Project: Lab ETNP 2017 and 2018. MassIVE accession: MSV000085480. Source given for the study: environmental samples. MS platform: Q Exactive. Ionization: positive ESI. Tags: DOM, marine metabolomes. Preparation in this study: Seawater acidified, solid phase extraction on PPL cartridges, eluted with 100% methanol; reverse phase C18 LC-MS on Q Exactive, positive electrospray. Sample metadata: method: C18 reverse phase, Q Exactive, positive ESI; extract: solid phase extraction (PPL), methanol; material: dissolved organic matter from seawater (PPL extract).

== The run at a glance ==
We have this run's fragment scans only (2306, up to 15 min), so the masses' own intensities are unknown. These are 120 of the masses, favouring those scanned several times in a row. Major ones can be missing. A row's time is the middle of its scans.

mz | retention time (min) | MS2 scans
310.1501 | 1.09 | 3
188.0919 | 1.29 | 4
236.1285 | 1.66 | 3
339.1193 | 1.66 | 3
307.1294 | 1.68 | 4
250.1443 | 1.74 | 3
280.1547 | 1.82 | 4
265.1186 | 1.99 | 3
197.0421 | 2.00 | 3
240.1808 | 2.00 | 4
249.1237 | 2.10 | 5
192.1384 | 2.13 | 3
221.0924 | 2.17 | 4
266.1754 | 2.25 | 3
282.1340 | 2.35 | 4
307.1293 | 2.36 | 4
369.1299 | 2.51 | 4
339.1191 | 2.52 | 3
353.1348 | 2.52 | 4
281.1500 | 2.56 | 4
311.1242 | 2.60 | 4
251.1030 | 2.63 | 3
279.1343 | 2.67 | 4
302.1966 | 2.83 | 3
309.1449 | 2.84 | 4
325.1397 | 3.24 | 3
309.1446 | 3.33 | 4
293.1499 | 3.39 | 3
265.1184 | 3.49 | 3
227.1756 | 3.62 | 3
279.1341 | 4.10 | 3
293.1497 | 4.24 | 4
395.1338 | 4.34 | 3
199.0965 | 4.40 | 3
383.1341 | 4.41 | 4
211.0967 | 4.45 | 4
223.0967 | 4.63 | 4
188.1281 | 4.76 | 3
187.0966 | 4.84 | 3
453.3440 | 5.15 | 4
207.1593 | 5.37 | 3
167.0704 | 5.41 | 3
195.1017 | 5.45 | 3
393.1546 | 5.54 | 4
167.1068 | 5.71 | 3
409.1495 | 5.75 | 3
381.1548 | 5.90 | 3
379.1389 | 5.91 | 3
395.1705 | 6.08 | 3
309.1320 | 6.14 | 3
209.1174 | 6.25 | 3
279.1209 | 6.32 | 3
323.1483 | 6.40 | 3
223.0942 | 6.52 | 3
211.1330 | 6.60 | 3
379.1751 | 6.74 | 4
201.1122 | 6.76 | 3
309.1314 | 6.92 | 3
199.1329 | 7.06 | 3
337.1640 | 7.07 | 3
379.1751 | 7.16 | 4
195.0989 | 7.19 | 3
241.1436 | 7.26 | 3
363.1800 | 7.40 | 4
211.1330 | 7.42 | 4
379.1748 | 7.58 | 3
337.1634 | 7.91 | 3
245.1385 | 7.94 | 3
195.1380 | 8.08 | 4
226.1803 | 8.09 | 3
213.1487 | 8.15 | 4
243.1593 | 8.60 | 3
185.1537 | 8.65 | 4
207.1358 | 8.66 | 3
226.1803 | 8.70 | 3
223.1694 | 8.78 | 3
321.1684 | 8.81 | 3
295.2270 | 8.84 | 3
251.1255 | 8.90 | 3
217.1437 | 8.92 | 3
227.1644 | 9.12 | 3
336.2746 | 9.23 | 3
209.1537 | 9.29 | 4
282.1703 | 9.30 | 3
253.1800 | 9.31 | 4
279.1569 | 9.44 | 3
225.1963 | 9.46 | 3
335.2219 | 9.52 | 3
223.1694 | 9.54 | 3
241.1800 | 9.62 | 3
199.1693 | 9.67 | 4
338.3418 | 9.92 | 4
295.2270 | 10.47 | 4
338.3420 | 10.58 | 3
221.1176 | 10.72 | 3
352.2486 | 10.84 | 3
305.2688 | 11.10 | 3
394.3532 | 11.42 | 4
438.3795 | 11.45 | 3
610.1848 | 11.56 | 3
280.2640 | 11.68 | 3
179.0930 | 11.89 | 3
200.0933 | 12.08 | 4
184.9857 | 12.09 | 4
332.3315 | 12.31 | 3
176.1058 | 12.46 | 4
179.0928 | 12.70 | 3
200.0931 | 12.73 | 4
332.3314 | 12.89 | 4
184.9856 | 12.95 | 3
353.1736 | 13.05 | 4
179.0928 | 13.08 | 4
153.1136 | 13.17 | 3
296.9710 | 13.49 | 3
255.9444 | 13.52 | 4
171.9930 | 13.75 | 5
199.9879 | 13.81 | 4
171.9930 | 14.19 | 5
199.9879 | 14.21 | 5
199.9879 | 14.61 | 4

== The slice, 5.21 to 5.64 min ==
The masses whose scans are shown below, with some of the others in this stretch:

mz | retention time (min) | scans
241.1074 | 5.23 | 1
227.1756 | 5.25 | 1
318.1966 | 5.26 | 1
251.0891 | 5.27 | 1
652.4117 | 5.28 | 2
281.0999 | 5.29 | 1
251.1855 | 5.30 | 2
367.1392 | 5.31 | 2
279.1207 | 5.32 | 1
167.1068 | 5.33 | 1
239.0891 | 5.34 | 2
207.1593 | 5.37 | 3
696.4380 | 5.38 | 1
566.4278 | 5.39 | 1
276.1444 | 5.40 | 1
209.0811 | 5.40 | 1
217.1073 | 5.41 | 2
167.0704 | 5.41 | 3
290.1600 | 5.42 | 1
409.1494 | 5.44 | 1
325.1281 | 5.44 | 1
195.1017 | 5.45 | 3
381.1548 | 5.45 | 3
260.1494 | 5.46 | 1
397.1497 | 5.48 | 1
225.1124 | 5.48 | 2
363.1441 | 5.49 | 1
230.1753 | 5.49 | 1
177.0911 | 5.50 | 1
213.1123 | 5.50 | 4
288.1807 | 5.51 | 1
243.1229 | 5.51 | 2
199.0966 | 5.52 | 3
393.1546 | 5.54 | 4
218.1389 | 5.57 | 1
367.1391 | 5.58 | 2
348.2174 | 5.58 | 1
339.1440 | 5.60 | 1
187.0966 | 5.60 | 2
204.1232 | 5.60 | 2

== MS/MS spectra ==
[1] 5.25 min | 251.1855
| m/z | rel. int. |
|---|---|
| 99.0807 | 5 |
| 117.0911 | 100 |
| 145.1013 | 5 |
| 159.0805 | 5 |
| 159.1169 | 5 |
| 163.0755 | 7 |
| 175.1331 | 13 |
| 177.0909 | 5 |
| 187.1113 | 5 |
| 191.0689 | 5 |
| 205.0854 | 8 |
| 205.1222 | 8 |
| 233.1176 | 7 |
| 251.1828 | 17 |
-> C12H27O5+; most likely C12H26O5 as [M+H]+. No structure assigned. Estimated probability 0.98. Likely class: Organooxygen compounds.
Fragment ions: 251.1828 precursor; 175.1331 C9H19O3+; 117.0911 C6H13O2+; 99.0807 C6H11O+

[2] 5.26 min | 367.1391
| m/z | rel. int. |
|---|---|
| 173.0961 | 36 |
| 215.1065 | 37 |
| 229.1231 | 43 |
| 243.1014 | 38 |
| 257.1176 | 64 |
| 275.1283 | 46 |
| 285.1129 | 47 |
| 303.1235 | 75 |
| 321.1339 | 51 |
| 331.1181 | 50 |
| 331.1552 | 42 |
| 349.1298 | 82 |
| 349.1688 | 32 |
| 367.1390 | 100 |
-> C18H23O8+; most likely C18H22O8 as [M+H]+. No structure assigned. Estimated probability 0.89.
Fragment ions: 367.1390 precursor; 349.1298 C18H21O7+; 331.1181 C18H19O6+; 321.1339 C17H21O6+; 303.1235 C17H19O5+; 285.1129 C17H17O4+; 275.1283 C16H19O4+; 257.1176 C16H17O3+; 243.1014 C15H15O3+; 229.1231 C15H17O2+; 215.1065 C14H15O2+; 173.0961 C12H13O+

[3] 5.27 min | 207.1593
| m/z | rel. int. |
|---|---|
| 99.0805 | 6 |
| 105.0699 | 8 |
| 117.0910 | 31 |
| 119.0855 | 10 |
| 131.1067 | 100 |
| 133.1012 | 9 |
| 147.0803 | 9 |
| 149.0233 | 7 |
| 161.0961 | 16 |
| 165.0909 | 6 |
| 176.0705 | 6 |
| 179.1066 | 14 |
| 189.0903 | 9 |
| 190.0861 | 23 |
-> C10H23O4+; most likely C10H22O4 as [M+H]+. No structure assigned. Estimated probability 0.95. Likely class: Organooxygen compounds.
Fragment ions: 131.1067 C7H15O2+; 119.0855 C9H11+; 117.0910 C6H13O2+; 105.0699 C8H9+; 99.0805 C6H11O+

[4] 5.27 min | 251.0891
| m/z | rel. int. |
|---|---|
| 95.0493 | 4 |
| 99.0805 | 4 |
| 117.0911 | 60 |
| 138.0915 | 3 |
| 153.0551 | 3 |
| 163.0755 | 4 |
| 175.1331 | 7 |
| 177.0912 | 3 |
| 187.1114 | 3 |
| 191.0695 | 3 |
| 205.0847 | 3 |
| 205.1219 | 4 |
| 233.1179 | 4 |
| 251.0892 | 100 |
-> C11H16NaO5+; most likely C11H16O5 as [M+Na]+. No structure assigned. This ion alone may not settle the call. Estimated probability 0.86.
Fragment ions: 251.0892 precursor; 205.0847 C10H14NaO3+; 191.0695 C11H11O3+; 177.0912 C11H13O2+; 163.0755 C10H11O2+; 153.0551 C8H9O3+; 117.0911 C6H13O2+; 99.0805 C6H11O+; 95.0493 C6H7O+

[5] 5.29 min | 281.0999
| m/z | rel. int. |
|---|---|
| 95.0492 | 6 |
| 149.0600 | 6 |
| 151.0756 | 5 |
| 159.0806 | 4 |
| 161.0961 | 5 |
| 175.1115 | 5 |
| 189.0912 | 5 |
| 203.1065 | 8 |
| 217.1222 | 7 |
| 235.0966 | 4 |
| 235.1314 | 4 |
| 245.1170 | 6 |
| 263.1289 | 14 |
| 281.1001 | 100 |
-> C12H18NaO6+; most likely C12H18O6 as [M+Na]+. No structure assigned. A better scan would help confirm this. Estimated probability 0.75.
Fragment ions: 281.1001 precursor; 189.0912 C12H13O2+; 161.0961 C11H13O+; 159.0806 C11H11O+; 151.0756 C9H11O2+; 149.0600 C9H9O2+; 95.0492 C6H7O+

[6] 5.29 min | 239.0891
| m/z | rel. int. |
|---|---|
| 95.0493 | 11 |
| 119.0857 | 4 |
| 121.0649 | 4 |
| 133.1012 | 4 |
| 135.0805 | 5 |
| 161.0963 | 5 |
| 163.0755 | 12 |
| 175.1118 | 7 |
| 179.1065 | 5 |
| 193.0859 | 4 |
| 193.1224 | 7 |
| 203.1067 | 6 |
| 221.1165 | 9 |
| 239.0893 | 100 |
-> The ion is C10H16NaO5+. This ion alone may not settle the call. Estimated probability 0.98.
Fragment ions: 239.0893 precursor; 163.0755 C10H11O2+; 135.0805 C9H11O+; 121.0649 C8H9O+; 119.0857 C9H11+; 95.0493 C6H7O+

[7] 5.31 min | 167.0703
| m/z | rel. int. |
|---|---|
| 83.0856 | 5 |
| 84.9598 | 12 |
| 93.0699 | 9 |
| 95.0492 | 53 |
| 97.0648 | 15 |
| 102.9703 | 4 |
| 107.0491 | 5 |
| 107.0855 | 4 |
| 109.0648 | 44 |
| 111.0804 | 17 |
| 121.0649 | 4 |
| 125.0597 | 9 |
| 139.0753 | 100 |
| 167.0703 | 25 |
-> The ion is C9H11O3+. Estimated probability 1.00.
Fragment ions: 167.0703 precursor; 139.0753 C8H11O2+; 125.0597 C7H9O2+; 111.0804 C7H11O+; 109.0648 C7H9O+; 107.0491 C7H7O+; 97.0648 C6H9O+; 95.0492 C6H7O+; 93.0699 C7H9+; 83.0856 C6H11+

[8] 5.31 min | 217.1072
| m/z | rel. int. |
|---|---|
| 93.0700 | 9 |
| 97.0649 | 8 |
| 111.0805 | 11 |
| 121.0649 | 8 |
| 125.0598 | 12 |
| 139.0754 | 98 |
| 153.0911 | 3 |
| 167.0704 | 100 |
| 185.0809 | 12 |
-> C10H17O5+; most likely C10H16O5 as [M+H]+. No structure assigned. Estimated probability 0.98.
Fragment ions: 185.0809 C9H13O4+; 167.0704 C9H11O3+; 139.0754 C8H11O2+; 125.0598 C7H9O2+; 121.0649 C8H9O+; 111.0805 C7H11O+; 97.0649 C6H9O+; 93.0700 C7H9+

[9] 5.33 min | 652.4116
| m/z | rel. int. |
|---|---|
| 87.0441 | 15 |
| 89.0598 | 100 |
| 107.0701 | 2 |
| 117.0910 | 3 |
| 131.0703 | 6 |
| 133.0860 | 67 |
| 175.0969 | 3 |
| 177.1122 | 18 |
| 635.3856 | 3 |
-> Level 3: C28H58O15 | [M+NH4]+ | HO-PEG14-OH or isomer | OCCOCCOCCOCCOCCOCCOCCOCCOCCOCCOCCOCCOCCOCCO.
Fragment ions: 635.3856 C28H59O15+; 177.1122 C8H17O4+; 175.0969 C8H15O4+; 133.0860 C6H13O3+; 131.0703 C6H11O3+; 117.0910 C6H13O2+; 89.0598 C4H9O2+; 87.0441 C4H7O2+

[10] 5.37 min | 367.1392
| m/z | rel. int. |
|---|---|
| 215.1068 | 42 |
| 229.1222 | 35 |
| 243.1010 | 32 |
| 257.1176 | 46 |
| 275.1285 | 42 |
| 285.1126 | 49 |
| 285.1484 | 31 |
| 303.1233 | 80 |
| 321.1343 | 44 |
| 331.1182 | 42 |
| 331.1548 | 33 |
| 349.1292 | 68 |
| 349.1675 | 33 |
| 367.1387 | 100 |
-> The ion is C18H23O8+. Estimated probability 0.99.
Fragment ions: 367.1387 precursor; 349.1292 C18H21O7+; 331.1182 C18H19O6+; 321.1343 C17H21O6+; 303.1233 C17H19O5+; 285.1126 C17H17O4+; 275.1285 C16H19O4+; 257.1176 C16H17O3+; 243.1010 C15H15O3+; 229.1222 C15H17O2+; 215.1068 C14H15O2+

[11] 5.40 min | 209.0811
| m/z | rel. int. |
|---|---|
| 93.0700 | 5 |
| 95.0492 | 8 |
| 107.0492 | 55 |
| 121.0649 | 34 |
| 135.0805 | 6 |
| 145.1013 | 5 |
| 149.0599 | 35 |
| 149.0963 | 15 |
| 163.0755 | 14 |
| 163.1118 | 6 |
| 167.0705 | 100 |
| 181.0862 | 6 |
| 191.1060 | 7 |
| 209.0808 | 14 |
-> The ion is C11H13O4+. Estimated probability 1.00.
Fragment ions: 209.0808 precursor; 181.0862 C10H13O3+; 167.0705 C9H11O3+; 163.0755 C10H11O2+; 149.0599 C9H9O2+; 135.0805 C9H11O+; 121.0649 C8H9O+; 107.0492 C7H7O+; 95.0492 C6H7O+; 93.0700 C7H9+

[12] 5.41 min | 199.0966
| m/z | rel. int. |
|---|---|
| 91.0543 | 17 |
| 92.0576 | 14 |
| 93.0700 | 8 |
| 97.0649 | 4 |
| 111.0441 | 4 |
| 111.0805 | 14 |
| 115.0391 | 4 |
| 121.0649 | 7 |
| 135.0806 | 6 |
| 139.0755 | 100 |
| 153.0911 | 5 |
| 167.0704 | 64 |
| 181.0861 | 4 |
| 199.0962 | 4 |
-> C10H15O4+; most likely C10H14O4 as [M+H]+. No structure assigned. Estimated probability 0.86.
Fragment ions: 199.0962 precursor; 181.0861 C10H13O3+; 167.0704 C9H11O3+; 153.0911 C9H13O2+; 139.0755 C8H11O2+; 135.0806 C9H11O+; 121.0649 C8H9O+; 115.0391 C5H7O3+; 111.0805 C7H11O+; 93.0700 C7H9+; 91.0543 C7H7+

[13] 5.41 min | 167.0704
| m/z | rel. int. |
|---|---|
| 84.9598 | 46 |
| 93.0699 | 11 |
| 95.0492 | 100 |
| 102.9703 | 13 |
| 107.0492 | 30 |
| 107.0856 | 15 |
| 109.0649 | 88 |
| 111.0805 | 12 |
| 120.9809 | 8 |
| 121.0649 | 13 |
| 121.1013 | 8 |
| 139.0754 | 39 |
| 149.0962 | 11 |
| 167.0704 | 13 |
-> The ion is C9H11O3+. Estimated probability 1.00.
Fragment ions: 167.0704 precursor; 139.0754 C8H11O2+; 121.0649 C8H9O+; 111.0805 C7H11O+; 109.0649 C7H9O+; 107.0492 C7H7O+; 95.0492 C6H7O+; 93.0699 C7H9+

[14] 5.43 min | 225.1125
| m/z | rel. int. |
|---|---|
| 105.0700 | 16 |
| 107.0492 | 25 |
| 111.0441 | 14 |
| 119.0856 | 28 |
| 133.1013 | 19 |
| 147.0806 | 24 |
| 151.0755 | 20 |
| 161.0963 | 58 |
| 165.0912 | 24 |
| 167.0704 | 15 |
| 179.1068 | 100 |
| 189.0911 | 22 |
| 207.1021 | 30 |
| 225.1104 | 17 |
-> The ion is C12H17O4+. Estimated probability 1.00.
Fragment ions: 225.1104 precursor; 207.1021 C12H15O3+; 189.0911 C12H13O2+; 179.1068 C11H15O2+; 167.0704 C9H11O3+; 165.0912 C10H13O2+; 161.0963 C11H13O+; 151.0755 C9H11O2+; 147.0806 C10H11O+; 133.1013 C10H13+; 119.0856 C9H11+; 111.0441 C6H7O2+; 107.0492 C7H7O+; 105.0700 C8H9+

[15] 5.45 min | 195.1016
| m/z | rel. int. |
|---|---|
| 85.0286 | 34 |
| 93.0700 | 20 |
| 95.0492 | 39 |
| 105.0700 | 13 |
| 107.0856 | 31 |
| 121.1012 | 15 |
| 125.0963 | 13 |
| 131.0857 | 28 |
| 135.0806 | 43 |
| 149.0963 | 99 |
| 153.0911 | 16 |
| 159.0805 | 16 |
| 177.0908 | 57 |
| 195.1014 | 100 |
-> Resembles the [M+H]+ spectrum of Terrecyclic Acid (C=C1C(=O)CC2C3CCC(C(=O)O)C12CC3(C)C, m/z 249.1485); the precursor differs by -C4H6. That gives C11H14O3 ([M+H]+). The formula is firmer than the structure.
Fragment ions: 195.1014 precursor; 177.0908 C11H13O2+; 159.0805 C11H11O+; 153.0911 C9H13O2+; 149.0963 C10H13O+; 135.0806 C9H11O+; 131.0857 C10H11+; 121.1012 C9H13+; 107.0856 C8H11+; 105.0700 C8H9+; 93.0700 C7H9+

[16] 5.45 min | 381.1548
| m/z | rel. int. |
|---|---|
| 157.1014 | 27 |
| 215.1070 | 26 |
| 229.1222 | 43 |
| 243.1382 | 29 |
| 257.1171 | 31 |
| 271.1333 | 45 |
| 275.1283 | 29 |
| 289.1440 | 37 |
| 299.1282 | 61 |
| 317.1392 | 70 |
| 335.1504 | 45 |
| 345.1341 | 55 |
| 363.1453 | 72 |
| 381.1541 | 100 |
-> C19H25O8+; most likely C19H24O8 as [M+H]+. No structure assigned. Estimated probability 0.97.
Fragment ions: 381.1541 precursor; 363.1453 C19H23O7+; 345.1341 C19H21O6+; 335.1504 C18H23O6+; 317.1392 C18H21O5+; 299.1282 C18H19O4+; 289.1440 C17H21O4+; 275.1283 C16H19O4+; 271.1333 C17H19O3+; 257.1171 C16H17O3+; 243.1382 C16H19O2+; 229.1222 C15H17O2+; 215.1070 C14H15O2+; 157.1014 C12H13+

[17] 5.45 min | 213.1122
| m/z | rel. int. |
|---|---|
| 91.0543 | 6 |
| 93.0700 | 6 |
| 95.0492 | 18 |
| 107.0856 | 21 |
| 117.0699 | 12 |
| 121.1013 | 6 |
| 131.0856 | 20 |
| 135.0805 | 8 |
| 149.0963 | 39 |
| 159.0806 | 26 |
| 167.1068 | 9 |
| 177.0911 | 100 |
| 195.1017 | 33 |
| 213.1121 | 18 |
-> The ion is C11H17O4+. Estimated probability 1.00.
Fragment ions: 213.1121 precursor; 195.1017 C11H15O3+; 177.0911 C11H13O2+; 167.1068 C10H15O2+; 159.0806 C11H11O+; 149.0963 C10H13O+; 135.0805 C9H11O+; 131.0856 C10H11+; 121.1013 C9H13+; 117.0699 C9H9+; 107.0856 C8H11+; 95.0492 C6H7O+; 93.0700 C7H9+; 91.0543 C7H7+

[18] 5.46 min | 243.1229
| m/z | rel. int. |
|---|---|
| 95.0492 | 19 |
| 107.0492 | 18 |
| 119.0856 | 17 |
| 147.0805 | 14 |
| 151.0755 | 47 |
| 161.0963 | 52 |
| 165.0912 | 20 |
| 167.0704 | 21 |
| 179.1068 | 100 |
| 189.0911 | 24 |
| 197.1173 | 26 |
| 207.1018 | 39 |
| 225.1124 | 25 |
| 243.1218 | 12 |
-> C12H19O5+; most likely C12H18O5 as [M+H]+. No structure assigned. Estimated probability 0.87.
Fragment ions: 243.1218 precursor; 225.1124 C12H17O4+; 207.1018 C12H15O3+; 197.1173 C11H17O3+; 189.0911 C12H13O2+; 179.1068 C11H15O2+; 167.0704 C9H11O3+; 165.0912 C10H13O2+; 161.0963 C11H13O+; 151.0755 C9H11O2+; 147.0805 C10H11O+; 119.0856 C9H11+; 107.0492 C7H7O+; 95.0492 C6H7O+

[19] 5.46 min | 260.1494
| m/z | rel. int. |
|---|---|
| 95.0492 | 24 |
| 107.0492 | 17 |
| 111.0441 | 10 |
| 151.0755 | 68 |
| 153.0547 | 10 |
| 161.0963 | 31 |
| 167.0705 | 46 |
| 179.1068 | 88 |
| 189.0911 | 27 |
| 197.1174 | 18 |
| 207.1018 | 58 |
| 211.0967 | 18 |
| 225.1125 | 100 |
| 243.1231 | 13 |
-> Appears at about the same time as scan 18, and together they fit one molecule, C12H18O5, as [M+H]+ there and [M+NH4]+ here. So this ion is probably C12H22NO5+.
Fragment ions: 243.1231 C12H19O5+; 225.1125 C12H17O4+; 211.0967 C11H15O4+; 207.1018 C12H15O3+; 197.1174 C11H17O3+; 189.0911 C12H13O2+; 179.1068 C11H15O2+; 167.0705 C9H11O3+; 161.0963 C11H13O+; 151.0755 C9H11O2+; 111.0441 C6H7O2+; 107.0492 C7H7O+; 95.0492 C6H7O+

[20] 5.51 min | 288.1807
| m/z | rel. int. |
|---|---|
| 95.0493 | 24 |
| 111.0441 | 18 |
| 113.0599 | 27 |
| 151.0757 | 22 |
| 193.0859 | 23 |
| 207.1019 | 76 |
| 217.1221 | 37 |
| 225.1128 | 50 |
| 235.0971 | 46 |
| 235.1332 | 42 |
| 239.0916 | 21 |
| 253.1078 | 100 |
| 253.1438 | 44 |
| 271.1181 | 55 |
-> C14H26NO5+; most likely C14H22O5 as [M+NH4]+. No structure assigned. Estimated probability 0.82.
Fragment ions: 253.1438 C14H21O4+; 235.1332 C14H19O3+; 225.1128 C12H17O4+; 217.1221 C14H17O2+; 207.1019 C12H15O3+; 193.0859 C11H13O3+; 151.0757 C9H11O2+; 113.0599 C6H9O2+; 111.0441 C6H7O2+; 95.0493 C6H7O+

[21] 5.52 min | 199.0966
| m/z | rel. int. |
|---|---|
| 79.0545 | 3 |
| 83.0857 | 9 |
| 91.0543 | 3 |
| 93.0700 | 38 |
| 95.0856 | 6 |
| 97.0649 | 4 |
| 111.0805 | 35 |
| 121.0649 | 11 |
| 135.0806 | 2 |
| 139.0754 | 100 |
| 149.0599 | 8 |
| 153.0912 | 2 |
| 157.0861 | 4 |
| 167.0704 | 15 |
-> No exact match. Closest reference: Papyracillic acid A, C=C1C(C)C(C)(O)OC12OC(=O)C=C2OC ([M+H]+ 227.0914), shifted by -27.9949 (-CO). So [M+H]+ of C10H14O4. The scaffold is a hypothesis.
Fragment ions: 167.0704 C9H11O3+; 153.0912 C9H13O2+; 149.0599 C9H9O2+; 139.0754 C8H11O2+; 135.0806 C9H11O+; 121.0649 C8H9O+; 111.0805 C7H11O+; 97.0649 C6H9O+; 95.0856 C7H11+; 93.0700 C7H9+; 91.0543 C7H7+; 83.0857 C6H11+; 79.0545 C6H7+

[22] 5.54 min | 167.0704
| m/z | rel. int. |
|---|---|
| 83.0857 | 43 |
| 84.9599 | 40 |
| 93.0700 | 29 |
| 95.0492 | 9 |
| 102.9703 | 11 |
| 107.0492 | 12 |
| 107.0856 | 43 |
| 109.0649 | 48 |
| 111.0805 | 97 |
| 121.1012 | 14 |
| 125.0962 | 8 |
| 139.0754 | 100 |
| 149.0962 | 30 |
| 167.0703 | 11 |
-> The ion is C9H11O3+. Estimated probability 1.00.
Fragment ions: 167.0703 precursor; 139.0754 C8H11O2+; 111.0805 C7H11O+; 109.0649 C7H9O+; 107.0492 C7H7O+; 95.0492 C6H7O+; 93.0700 C7H9+; 83.0857 C6H11+

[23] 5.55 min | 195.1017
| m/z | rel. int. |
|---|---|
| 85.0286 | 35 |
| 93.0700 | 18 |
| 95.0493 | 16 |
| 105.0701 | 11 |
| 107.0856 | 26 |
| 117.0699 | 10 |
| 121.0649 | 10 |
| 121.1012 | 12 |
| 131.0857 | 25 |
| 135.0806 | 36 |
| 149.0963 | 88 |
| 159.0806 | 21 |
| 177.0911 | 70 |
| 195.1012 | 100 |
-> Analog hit: Terrecyclic Acid | C=C1C(=O)CC2C3CCC(C(=O)O)C12CC3(C)C | [M+H]+ | delta -54.0470 | -C4H6. Formula C11H14O3, [M+H]+. The formula is firmer than the structure.
Fragment ions: 195.1012 precursor; 177.0911 C11H13O2+; 159.0806 C11H11O+; 149.0963 C10H13O+; 135.0806 C9H11O+; 131.0857 C10H11+; 121.1012 C9H13+; 121.0649 C8H9O+; 117.0699 C9H9+; 107.0856 C8H11+; 105.0701 C8H9+; 93.0700 C7H9+

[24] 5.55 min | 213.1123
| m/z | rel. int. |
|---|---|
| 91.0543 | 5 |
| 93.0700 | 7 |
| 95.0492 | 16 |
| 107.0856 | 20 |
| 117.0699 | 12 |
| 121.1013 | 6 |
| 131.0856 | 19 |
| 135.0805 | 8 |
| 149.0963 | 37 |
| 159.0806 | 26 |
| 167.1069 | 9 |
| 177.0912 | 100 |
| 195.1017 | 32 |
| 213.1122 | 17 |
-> The ion is C11H17O4+. Estimated probability 1.00.
Fragment ions: 213.1122 precursor; 195.1017 C11H15O3+; 177.0912 C11H13O2+; 167.1069 C10H15O2+; 159.0806 C11H11O+; 149.0963 C10H13O+; 135.0805 C9H11O+; 131.0856 C10H11+; 121.1013 C9H13+; 117.0699 C9H9+; 107.0856 C8H11+; 95.0492 C6H7O+; 93.0700 C7H9+; 91.0543 C7H7+

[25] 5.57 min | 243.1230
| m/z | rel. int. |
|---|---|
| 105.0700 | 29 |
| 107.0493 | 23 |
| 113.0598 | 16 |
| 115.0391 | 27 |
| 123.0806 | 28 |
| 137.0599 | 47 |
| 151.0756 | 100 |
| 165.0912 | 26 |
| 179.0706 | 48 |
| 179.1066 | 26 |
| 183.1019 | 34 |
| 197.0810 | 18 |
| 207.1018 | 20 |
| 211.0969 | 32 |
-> C12H19O5+; most likely C12H18O5 as [M+H]+. No structure assigned. Estimated probability 0.96.
Fragment ions: 211.0969 C11H15O4+; 207.1018 C12H15O3+; 197.0810 C10H13O4+; 183.1019 C10H15O3+; 179.1066 C11H15O2+; 179.0706 C10H11O3+; 165.0912 C10H13O2+; 151.0756 C9H11O2+; 137.0599 C8H9O2+; 123.0806 C8H11O+; 115.0391 C5H7O3+; 113.0598 C6H9O2+; 107.0493 C7H7O+; 105.0700 C8H9+

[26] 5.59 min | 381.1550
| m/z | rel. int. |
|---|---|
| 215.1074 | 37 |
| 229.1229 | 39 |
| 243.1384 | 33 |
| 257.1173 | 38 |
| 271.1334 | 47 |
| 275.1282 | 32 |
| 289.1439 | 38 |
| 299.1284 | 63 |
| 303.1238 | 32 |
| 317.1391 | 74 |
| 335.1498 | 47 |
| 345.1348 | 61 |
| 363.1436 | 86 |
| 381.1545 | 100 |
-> C19H25O8+; most likely C19H24O8 as [M+H]+. No structure assigned. Estimated probability 0.96.
Fragment ions: 381.1545 precursor; 363.1436 C19H23O7+; 345.1348 C19H21O6+; 335.1498 C18H23O6+; 317.1391 C18H21O5+; 303.1238 C17H19O5+; 299.1284 C18H19O4+; 289.1439 C17H21O4+; 275.1282 C16H19O4+; 271.1334 C17H19O3+; 257.1173 C16H17O3+; 243.1384 C16H19O2+; 229.1229 C15H17O2+; 215.1074 C14H15O2+

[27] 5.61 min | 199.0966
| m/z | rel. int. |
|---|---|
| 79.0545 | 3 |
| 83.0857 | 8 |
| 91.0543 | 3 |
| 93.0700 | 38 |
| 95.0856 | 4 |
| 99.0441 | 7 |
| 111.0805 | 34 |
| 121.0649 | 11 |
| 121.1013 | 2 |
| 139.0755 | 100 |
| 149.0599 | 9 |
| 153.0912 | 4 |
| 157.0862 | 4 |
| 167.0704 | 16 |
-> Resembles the [M+H]+ spectrum of Papyracillic acid A (C=C1C(C)C(C)(O)OC12OC(=O)C=C2OC, m/z 227.0914); the precursor differs by -CO. That gives C10H14O4 ([M+H]+). The scaffold is a hypothesis.
Fragment ions: 167.0704 C9H11O3+; 153.0912 C9H13O2+; 149.0599 C9H9O2+; 139.0755 C8H11O2+; 121.0649 C8H9O+; 111.0805 C7H11O+; 99.0441 C5H7O2+; 95.0856 C7H11+; 93.0700 C7H9+; 91.0543 C7H7+; 83.0857 C6H11+; 79.0545 C6H7+

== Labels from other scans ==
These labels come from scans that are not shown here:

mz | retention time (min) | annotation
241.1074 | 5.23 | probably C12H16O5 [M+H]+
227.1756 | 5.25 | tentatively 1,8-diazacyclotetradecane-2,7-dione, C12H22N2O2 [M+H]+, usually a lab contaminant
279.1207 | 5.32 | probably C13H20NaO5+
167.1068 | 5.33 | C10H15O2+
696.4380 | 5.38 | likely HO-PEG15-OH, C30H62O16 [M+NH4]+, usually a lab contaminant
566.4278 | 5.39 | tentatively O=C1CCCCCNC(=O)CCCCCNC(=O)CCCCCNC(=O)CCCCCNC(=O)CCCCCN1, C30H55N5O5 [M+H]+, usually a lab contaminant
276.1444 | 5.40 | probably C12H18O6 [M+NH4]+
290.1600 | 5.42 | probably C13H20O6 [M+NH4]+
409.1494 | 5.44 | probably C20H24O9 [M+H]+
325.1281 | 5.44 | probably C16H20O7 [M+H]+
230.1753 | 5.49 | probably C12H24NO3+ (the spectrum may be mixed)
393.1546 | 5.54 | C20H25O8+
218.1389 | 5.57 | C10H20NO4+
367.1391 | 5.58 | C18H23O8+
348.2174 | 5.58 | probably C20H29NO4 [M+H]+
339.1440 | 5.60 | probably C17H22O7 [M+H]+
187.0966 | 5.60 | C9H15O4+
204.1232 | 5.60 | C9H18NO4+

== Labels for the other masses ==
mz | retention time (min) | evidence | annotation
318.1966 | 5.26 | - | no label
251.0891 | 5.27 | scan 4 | probably C11H16O5 [M+Na]+
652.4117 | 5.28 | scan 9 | tentatively HO-PEG14-OH or an isomer, C28H58O15 [M+NH4]+, usually a lab contaminant
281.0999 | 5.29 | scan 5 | probably C12H18O6 [M+Na]+
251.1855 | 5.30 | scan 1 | probably C12H26O5 [M+H]+
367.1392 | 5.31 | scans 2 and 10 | probably C18H22O8 [M+H]+
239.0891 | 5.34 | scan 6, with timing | probably [M+Na]+ of the molecule that gives 217.1073 (C10H16O5)
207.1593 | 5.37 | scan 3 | probably C10H22O4 [M+H]+
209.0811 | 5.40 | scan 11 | C11H13O4+
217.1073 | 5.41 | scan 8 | probably C10H16O5 [M+H]+
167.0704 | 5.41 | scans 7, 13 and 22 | C9H11O3+
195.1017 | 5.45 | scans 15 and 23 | probably C11H14O3 [M+H]+
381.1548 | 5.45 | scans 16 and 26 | probably C19H24O8 [M+H]+
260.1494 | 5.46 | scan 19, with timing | probably [M+NH4]+ of the molecule that gives 243.1229 (C12H18O5)
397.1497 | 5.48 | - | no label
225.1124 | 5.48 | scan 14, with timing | probably [M+H-H2O]+ of the molecule that gives 243.1229 (C12H18O5)
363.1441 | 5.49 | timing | probably [M+H-H2O]+ of the molecule that gives 381.1548 (C19H24O8)
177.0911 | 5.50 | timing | probably [M+H-H2O]+ of the molecule that gives 195.1017 (C11H14O3)
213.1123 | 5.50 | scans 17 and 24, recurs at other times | C11H17O4+ (perhaps background, or a peak's tail)
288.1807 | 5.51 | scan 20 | probably C14H22O5 [M+NH4]+
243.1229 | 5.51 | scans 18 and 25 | probably C12H18O5 [M+H]+
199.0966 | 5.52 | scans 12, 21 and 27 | probably C10H14O4 [M+H]+

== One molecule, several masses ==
- At 5.41 min, 2 masses probably come from one molecule, C10H16O5: 217.1073 [M+H]+ and 239.0891 [M+Na]+.
- At 5.45 min, 2 masses probably come from one molecule, C11H14O3: 195.1017 [M+H]+ and 177.0911 [M+H-H2O]+.
- At 5.45 min, 2 masses probably come from one molecule, C19H24O8: 381.1548 [M+H]+ and 363.1441 [M+H-H2O]+.
- At 5.51 min, 3 masses probably come from one molecule, C12H18O5: 243.1229 [M+H]+, 260.1494 [M+NH4]+ and 225.1124 [M+H-H2O]+.